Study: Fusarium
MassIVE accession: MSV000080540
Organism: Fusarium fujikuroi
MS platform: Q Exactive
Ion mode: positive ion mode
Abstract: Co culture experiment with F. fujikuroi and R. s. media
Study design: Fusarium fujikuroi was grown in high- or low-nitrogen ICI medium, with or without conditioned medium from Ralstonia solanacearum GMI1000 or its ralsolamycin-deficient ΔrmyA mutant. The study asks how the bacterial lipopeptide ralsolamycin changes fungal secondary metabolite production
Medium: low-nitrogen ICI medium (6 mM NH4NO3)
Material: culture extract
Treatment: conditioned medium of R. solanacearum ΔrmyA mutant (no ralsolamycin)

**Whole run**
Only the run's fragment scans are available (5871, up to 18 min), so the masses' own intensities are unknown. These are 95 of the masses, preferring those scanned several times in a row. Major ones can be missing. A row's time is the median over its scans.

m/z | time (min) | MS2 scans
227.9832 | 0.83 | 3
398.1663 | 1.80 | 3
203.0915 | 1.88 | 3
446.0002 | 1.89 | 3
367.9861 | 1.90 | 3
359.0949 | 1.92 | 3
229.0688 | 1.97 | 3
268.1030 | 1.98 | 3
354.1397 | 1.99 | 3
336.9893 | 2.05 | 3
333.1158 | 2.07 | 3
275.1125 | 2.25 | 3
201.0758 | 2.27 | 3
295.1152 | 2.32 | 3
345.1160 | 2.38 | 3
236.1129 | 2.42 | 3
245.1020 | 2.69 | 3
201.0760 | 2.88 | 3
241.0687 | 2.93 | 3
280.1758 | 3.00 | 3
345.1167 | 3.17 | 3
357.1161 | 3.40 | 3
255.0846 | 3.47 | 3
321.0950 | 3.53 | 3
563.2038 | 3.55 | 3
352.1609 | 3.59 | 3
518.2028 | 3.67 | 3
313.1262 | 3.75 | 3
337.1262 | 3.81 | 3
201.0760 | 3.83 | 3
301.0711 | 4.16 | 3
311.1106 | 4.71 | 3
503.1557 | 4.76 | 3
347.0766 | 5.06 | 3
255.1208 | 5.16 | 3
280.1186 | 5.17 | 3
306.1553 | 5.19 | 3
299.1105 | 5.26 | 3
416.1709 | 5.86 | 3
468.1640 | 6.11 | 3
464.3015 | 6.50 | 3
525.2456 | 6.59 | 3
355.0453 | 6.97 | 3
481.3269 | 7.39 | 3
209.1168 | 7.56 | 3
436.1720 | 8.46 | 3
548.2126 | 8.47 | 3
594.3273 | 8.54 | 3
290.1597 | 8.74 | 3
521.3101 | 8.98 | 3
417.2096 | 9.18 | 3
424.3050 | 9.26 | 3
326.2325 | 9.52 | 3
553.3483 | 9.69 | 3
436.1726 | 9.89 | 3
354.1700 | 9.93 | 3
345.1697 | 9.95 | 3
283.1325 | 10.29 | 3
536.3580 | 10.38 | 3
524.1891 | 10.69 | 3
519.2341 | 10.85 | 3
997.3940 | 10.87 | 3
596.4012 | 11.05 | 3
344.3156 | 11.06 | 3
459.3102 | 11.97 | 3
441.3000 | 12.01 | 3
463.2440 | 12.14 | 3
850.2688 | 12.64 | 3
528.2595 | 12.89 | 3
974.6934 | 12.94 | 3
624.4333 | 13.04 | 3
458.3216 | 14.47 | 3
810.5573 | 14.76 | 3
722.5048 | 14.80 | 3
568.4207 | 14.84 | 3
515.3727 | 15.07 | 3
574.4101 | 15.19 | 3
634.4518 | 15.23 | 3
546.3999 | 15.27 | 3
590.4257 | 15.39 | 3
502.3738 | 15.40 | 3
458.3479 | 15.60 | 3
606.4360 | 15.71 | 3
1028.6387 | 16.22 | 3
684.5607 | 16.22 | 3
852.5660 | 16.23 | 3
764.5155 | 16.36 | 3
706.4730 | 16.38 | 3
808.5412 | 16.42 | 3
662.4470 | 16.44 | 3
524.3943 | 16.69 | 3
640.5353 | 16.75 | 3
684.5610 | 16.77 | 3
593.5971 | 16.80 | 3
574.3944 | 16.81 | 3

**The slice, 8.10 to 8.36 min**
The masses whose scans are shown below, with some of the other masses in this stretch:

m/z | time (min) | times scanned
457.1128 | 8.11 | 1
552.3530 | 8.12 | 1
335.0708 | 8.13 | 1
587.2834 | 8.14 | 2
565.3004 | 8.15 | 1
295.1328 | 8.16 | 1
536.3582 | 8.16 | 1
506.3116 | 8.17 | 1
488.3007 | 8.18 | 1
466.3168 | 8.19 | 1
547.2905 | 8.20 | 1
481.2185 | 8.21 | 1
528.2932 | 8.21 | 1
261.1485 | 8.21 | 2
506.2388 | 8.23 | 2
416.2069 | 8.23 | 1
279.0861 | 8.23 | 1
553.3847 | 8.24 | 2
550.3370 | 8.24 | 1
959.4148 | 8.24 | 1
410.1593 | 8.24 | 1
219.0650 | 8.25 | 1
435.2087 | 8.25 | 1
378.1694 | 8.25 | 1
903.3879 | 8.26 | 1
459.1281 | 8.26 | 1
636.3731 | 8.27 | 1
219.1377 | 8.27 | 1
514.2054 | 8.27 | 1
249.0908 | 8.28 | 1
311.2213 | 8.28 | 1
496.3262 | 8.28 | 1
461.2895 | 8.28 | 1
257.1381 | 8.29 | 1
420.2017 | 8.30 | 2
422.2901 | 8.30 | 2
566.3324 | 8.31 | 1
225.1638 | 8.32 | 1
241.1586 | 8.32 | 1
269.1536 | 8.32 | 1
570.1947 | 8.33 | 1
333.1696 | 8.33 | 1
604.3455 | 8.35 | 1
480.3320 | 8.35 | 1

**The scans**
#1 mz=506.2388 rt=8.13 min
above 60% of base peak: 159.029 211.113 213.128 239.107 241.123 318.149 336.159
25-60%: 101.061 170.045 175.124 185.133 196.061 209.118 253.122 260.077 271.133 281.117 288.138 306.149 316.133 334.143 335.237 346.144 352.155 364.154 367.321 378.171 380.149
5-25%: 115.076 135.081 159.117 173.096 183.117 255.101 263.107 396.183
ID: C26H36NO9+; most likely C26H35NO9 as [M+H]+. No structure assigned. A better scan would help confirm this. Estimated probability 0.71.
Assigned peaks: 101.061: C5H9O2+; 115.076: C6H11O2+; 135.081: C9H11O+; 159.029: C6H7O5+; 159.117: C12H15+; 170.045: C7H8NO4+; 173.096: C12H13O+; 183.117: C14H15+; 185.133: C14H17+; 196.061: C9H10NO4+; 209.118: C12H17O3+; 211.113: C15H15O+; 213.128: C15H17O+; 239.107: C16H15O2+; 241.123: C16H17O2+; 253.122: C17H17O2+; 260.077: C10H14NO7+; 263.107: C18H15O2+; 271.133: C17H19O3+; 281.117: C18H17O3+; 288.138: C17H20O4+•; 334.143: C18H22O6+•; 336.159: C18H24O6+•; 346.144: C19H22O6+•; 364.154: C19H24O7+•; 378.171: C23H24NO4+; 380.149: C19H24O8+•; 396.183: C23H26NO5+

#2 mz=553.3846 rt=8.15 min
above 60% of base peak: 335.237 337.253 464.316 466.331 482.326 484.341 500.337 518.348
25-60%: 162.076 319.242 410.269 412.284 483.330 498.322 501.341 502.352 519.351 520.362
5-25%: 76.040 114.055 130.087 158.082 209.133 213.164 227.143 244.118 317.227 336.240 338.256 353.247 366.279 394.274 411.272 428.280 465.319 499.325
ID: C30H53N2O7+; most likely C30H49NO7 as [M+NH4]+. No structure assigned. Estimated probability 0.95. Class: Steroids and steroid derivatives.
Assigned peaks: 76.040: C2H6NO2+; 114.055: C5H8NO2+; 130.087: C6H12NO2+; 158.082: C7H12NO3+; 162.076: C6H12NO4+; 209.133: C16H17+; 213.164: C16H21+; 227.143: C16H19O+; 244.118: C11H18NO5+; 394.274: C23H38O5+•; 410.269: C23H38O6+•; 412.284: C23H40O6+•; 428.280: C23H40O7+•; 464.316: C30H42NO3+; 482.326: C30H44NO4+; 484.341: C27H48O7+•; 518.348: C30H48NO6+ (H2O + NH3 lost)

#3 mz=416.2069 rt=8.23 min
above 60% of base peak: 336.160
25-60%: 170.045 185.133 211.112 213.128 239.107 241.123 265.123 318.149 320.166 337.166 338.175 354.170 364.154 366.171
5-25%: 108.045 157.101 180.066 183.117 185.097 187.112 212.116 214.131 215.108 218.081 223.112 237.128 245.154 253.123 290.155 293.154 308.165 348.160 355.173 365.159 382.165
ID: Likely calcium adduct ion: CaC17H34N3O6+. Estimated probability 0.67.

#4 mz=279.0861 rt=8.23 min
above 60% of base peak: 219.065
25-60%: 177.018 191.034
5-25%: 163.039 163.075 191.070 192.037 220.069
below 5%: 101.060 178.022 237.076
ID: C14H15O6+; most likely C14H14O6 as [M+H]+. No structure assigned. Estimated probability 0.99.
Assigned peaks: 163.039: C9H7O3+; 163.075: C10H11O2+; 177.018: C9H5O4+; 191.034: C10H7O4+ (C4H8O2 lost); 191.070: C11H11O3+ (C3H4O3 lost); 219.065: C12H11O4+ (C2H4O2 lost)

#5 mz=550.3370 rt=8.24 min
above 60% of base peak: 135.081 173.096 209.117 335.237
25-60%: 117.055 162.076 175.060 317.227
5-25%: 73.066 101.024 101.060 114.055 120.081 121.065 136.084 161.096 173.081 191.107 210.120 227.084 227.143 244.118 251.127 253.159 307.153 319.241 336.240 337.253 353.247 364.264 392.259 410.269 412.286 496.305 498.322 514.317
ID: Precursor loses 2 H2O to 514.317. By mass alone: 135.081 C9H11O+, 121.065 C8H9O+, 120.081 C8H10N+, 117.055 C5H9O3+, 114.055 C5H8NO2+, 101.060 C5H9O2+, 101.024 C4H5O3+, 73.066 C4H9O+. Formula: undetermined. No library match.

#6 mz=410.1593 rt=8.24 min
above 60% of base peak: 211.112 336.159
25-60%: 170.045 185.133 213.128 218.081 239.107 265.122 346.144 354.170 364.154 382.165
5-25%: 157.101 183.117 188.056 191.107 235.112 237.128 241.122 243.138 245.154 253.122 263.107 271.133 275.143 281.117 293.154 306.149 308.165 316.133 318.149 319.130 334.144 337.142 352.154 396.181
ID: Likely calcium adduct ion: CaC17H28N3O6+. Estimated probability 0.60.

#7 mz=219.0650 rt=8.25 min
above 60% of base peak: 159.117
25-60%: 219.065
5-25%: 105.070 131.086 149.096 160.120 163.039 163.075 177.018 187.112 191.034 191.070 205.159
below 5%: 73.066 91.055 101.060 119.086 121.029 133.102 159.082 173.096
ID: Tentative composition C12H11O4+. Much of the strong signal is not assigned to this ion.

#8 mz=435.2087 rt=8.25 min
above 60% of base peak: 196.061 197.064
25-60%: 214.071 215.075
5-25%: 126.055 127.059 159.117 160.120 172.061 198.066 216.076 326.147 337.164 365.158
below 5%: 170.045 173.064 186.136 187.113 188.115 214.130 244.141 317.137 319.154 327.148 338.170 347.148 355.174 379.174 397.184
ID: By mass alone: 159.117 C12H15+, 126.055 C6H8NO2+. Formula: undetermined. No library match.

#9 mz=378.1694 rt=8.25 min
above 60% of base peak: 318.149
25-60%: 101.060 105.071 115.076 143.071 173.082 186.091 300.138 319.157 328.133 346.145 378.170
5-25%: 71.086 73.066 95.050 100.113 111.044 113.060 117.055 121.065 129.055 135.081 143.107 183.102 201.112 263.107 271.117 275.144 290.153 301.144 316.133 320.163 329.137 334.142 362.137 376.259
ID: Tentative composition C23H24NO4+. Estimated probability 0.79.
Assigned peaks: 71.086: C5H11+; 73.066: C4H9O+; 95.050: C6H7O+; 100.113: C6H14N+; 101.060: C5H9O2+; 105.071: C8H9+; 111.044: C6H7O2+; 113.060: C6H9O2+; 115.076: C6H11O2+; 117.055: C5H9O3+; 121.065: C8H9O+; 129.055: C6H9O3+; 135.081: C9H11O+; 143.071: C7H11O3+; 143.107: C8H15O2+; 173.082: C8H13O4+; 183.102: C10H15O3+; 186.091: C12H12NO+; 201.112: C10H17O4+; 263.107: C18H15O2+; 275.144: C20H19O+; 300.138: C21H18NO+ (C2H6O3 lost); 316.133: C21H18NO2+ (C2H6O2 lost); 318.149: C21H20NO2+ (C2H4O2 lost); 319.157: C21H21NO2+•; 328.133: C22H18NO2+; 346.145: C22H20NO3+ (CH4O lost); 378.170: C23H24NO4+ (precursor)

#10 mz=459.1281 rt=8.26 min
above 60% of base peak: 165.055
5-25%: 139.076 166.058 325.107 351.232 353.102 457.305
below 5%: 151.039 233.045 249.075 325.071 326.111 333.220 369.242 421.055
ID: C23H23O10+; most likely C23H22O10 as [M+H]+. No structure assigned. Estimated probability 0.78.
Assigned peaks: 139.076: C8H11O2+; 151.039: C8H7O3+; 165.055: C9H9O3+; 233.045: C12H9O5+; 353.102: C20H17O6+

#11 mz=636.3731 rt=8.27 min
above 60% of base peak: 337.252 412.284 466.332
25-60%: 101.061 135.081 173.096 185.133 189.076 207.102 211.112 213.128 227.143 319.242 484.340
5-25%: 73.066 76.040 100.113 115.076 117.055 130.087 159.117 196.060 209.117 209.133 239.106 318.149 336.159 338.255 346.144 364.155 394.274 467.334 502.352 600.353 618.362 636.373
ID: Tentative composition C34H54NO10+. Another ion of the same compound would help confirm this. Estimated probability 0.74.
Assigned peaks: 73.066: C4H9O+; 76.040: C2H6NO2+; 100.113: C6H14N+; 101.061: C5H9O2+; 115.076: C6H11O2+; 117.055: C5H9O3+; 130.087: C6H12NO2+; 135.081: C9H11O+; 159.117: C12H15+; 173.096: C12H13O+; 185.133: C14H17+; 189.076: C8H13O5+; 196.060: C9H10NO4+; 207.102: C12H15O3+; 209.133: C16H17+; 211.112: C15H15O+; 213.128: C15H17O+; 227.143: C16H19O+; 318.149: C21H20NO2+; 319.242: C24H31+; 336.159: C21H22NO3+; 337.252: C24H33O+; 346.144: C22H20NO3+; 412.284: C26H38NO3+; 466.332: C30H44NO3+; 484.340: C27H48O7+•; 600.353: C34H50NO8+ (2 H2O lost); 636.373: C34H54NO10+ (precursor)

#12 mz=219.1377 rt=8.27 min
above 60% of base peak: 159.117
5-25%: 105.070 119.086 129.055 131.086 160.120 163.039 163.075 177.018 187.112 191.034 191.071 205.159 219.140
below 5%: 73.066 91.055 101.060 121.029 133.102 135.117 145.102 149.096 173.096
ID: Composition C14H19O2+; not identified further. Estimated probability 1.00.
Assigned peaks: 91.055: C7H7+; 101.060: C5H9O2+; 105.070: C8H9+; 119.086: C9H11+; 121.029: C7H5O2+ (C7H14 lost); 131.086: C10H11+ (C4H8O2 lost); 135.117: C10H15+ (C4H4O2 lost); 159.117: C12H15+ (C2H4O2 lost); 163.075: C10H11O2+ (C4H8 lost); 187.112: C13H15O+ (CH4O lost); 219.140: C14H19O2+ (precursor)

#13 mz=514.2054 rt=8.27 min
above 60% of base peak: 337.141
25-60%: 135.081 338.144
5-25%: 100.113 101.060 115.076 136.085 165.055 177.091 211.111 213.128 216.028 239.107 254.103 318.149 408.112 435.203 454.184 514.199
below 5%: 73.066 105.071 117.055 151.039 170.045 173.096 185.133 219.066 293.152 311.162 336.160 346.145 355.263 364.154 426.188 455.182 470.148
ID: By mass alone: 135.081 C9H11O+, 101.060 C5H9O2+, 100.113 C6H14N+. Tentative formulas, best first: C22H32N3O11+, score 0.10. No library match.

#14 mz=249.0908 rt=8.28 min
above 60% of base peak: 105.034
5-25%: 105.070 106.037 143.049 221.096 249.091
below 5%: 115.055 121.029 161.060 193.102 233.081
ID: Composition C17H13O2+; not identified further. Estimated probability 1.00.
Assigned peaks: 105.034: C7H5O+; 143.049: C10H7O+; 221.096: C16H13O+ (CO lost); 249.091: C17H13O2+ (precursor)

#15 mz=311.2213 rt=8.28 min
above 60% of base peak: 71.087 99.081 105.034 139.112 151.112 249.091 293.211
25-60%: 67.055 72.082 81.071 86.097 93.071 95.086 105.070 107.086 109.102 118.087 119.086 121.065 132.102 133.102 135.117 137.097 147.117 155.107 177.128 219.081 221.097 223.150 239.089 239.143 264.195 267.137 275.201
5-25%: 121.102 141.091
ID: Precursor loses H2O to 293.211, 2 H2O to 275.201. By mass alone: 147.117 C11H15+, 139.112 C9H15O+, 137.097 C9H13O+, 135.117 C10H15+, 133.102 C10H13+, 132.102 C6H14NO2+, 121.102 C9H13+, 121.065 C8H9O+, 119.086 C9H11+, 118.087 C5H12NO2+, 109.102 C8H13+, 107.086 C8H11+, 105.070 C8H9+, 99.081 C6H11O+, 95.086 C7H11+, 93.071 C7H9+, 86.097 C5H12N+, 81.071 C6H9+, 72.082 C4H10N+, 71.087 C5H11+, 67.055 C5H7+. Formula: undetermined. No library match.

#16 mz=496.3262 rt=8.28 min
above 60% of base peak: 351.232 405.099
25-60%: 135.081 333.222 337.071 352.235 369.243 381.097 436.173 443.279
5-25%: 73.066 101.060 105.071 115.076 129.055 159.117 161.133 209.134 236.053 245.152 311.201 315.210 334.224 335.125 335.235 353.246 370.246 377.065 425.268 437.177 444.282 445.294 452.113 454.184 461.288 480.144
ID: C27H46NO7+; most likely C27H42O7 as [M+NH4]+. No structure assigned.

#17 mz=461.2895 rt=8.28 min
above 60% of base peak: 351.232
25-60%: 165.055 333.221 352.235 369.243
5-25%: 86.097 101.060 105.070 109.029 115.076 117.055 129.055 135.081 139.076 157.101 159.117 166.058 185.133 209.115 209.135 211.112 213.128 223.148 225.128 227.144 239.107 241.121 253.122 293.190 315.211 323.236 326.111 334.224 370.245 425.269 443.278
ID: Comes out with scan 16, and together they fit one molecule, C27H42O7, as [M+NH4]+ there and [M+H-H2O]+ here. That would make the ion C27H41O6+.
Assigned peaks: 101.060: C5H9O2+; 105.070: C8H9+; 109.029: C6H5O2+; 115.076: C6H11O2+; 117.055: C5H9O3+; 129.055: C6H9O3+; 135.081: C9H11O+; 139.076: C8H11O2+; 157.101: C12H13+; 159.117: C12H15+; 165.055: C9H9O3+; 185.133: C14H17+; 211.112: C15H15O+; 213.128: C15H17O+; 223.148: C17H19+; 225.128: C16H17O+; 227.144: C16H19O+; 239.107: C16H15O2+; 315.211: C24H27+; 333.221: C24H29O+; 351.232: C24H31O2+; 369.243: C24H33O3+ (C3H8O3 lost); 425.269: C27H37O4+ (2 H2O lost)

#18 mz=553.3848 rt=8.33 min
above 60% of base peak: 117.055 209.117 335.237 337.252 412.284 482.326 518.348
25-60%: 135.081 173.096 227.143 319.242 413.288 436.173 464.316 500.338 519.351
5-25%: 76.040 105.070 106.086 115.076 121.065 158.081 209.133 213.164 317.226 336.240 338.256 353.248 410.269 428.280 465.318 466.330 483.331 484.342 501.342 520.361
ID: C30H53N2O7+; most likely C30H49NO7 as [M+NH4]+. No structure assigned. Estimated probability 0.96. Class: Steroids and steroid derivatives.
Assigned peaks: 76.040: C2H6NO2+; 105.070: C8H9+; 106.086: C4H12NO2+; 115.076: C6H11O2+; 117.055: C5H9O3+; 121.065: C8H9O+; 135.081: C9H11O+; 158.081: C7H12NO3+; 173.096: C12H13O+; 209.117: C12H17O3+; 209.133: C16H17+; 213.164: C16H21+; 227.143: C16H19O+; 410.269: C23H38O6+•; 412.284: C23H40O6+•; 428.280: C23H40O7+•; 464.316: C30H42NO3+; 466.330: C27H46O6+•; 500.338: C30H46NO5+ (2 H2O + NH3 lost); 518.348: C30H48NO6+ (H2O + NH3 lost)

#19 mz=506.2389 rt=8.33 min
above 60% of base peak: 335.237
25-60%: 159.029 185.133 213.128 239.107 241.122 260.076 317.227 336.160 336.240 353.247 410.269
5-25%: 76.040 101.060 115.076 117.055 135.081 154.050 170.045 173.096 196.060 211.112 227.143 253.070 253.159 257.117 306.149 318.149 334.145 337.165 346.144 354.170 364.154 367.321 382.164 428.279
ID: C26H36NO9+; most likely C26H35NO9 as [M+H]+. No structure assigned. Estimated probability 0.77.
Assigned peaks: 76.040: C2H6NO2+; 101.060: C5H9O2+; 115.076: C6H11O2+; 117.055: C5H9O3+; 135.081: C9H11O+; 154.050: C7H8NO3+; 159.029: C6H7O5+; 170.045: C7H8NO4+; 173.096: C12H13O+; 185.133: C14H17+; 196.060: C9H10NO4+; 211.112: C15H15O+; 213.128: C15H17O+; 227.143: C16H19O+; 239.107: C16H15O2+; 253.159: C18H21O+; 260.076: C10H14NO7+; 306.149: C17H22O5+•; 317.227: C24H29+; 335.237: C24H31O+; 336.160: C18H24O6+•; 354.170: C18H26O7+•; 364.154: C19H24O7+•; 382.164: C19H26O8+•

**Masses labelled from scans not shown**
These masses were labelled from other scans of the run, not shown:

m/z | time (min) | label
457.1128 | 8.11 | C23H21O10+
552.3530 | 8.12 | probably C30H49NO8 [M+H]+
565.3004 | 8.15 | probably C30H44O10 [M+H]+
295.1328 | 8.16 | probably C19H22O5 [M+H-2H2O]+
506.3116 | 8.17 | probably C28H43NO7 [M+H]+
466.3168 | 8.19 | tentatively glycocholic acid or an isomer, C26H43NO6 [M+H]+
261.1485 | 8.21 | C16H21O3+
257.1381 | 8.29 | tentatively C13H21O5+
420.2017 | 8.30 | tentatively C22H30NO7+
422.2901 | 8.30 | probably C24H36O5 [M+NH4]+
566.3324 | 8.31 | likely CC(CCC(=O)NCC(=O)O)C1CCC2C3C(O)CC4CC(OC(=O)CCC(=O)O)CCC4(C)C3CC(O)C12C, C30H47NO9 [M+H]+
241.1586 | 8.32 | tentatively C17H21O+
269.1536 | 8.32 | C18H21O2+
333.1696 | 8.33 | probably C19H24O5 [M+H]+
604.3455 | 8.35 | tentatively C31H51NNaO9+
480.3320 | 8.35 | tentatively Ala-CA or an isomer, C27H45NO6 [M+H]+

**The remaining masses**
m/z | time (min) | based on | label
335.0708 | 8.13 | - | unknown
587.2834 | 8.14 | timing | probably [M+Na]+ of the molecule that gives 565.3004 (C30H44O10)
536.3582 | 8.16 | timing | probably [M+H]+ of the molecule that gives 553.3847 (C30H49NO7)
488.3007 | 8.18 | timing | probably [M+Na]+ of the molecule that gives 466.3168 (tentatively glycocholic acid or an isomer)
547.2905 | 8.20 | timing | probably [M+H-H2O]+ of the molecule that gives 565.3004 (C30H44O10)
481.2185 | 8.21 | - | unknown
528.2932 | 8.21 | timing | probably [M+Na]+ of the molecule that gives 506.3116 (C28H43NO7)
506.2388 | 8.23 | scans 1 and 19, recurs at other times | probably C26H35NO9 [M+H]+ (perhaps background, or a peak's tail)
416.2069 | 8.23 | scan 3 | probably a calcium adduct ion
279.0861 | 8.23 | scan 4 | probably C14H14O6 [M+H]+
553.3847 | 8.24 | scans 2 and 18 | probably C30H49NO7 [M+NH4]+
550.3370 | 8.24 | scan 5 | unknown
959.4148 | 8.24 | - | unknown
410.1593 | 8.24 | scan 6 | probably a calcium adduct ion
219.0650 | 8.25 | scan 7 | tentatively C12H11O4+ (the spectrum may be mixed)
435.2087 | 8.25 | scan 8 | unknown
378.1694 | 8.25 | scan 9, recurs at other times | tentatively C23H24NO4+ (perhaps background, or a peak's tail)
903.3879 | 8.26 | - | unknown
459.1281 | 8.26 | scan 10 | probably C23H22O10 [M+H]+
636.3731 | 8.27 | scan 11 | tentatively C34H54NO10+
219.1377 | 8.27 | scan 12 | C14H19O2+
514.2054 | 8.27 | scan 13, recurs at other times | unknown (perhaps background, or a peak's tail)
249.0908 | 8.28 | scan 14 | C17H13O2+
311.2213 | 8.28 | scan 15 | unknown
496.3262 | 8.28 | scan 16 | probably C27H42O7 [M+NH4]+
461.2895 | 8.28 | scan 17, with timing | probably [M+H-H2O]+ of the molecule that gives 496.3262 (C27H42O7)
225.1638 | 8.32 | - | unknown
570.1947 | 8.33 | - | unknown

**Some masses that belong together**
- At 8.15 min, 3 masses probably come from one molecule, C30H44O10: 565.3004 [M+H]+, 587.2834 [M+Na]+ and 547.2905 [M+H-H2O]+.
- At 8.17 min, 2 masses probably come from one molecule, C28H43NO7: 506.3116 [M+H]+ and 528.2932 [M+Na]+.
- At 8.19 min, 2 masses probably come from one molecule, tentatively glycocholic acid or an isomer (C26H43NO6): 466.3168 [M+H]+ and 488.3007 [M+Na]+.
- At 8.24 min, 2 masses probably come from one molecule, C30H49NO7: 553.3847 [M+NH4]+ and 536.3582 [M+H]+.
- At 8.28 min, 2 masses probably come from one molecule, C27H42O7: 496.3262 [M+NH4]+ and 461.2895 [M+H-H2O]+.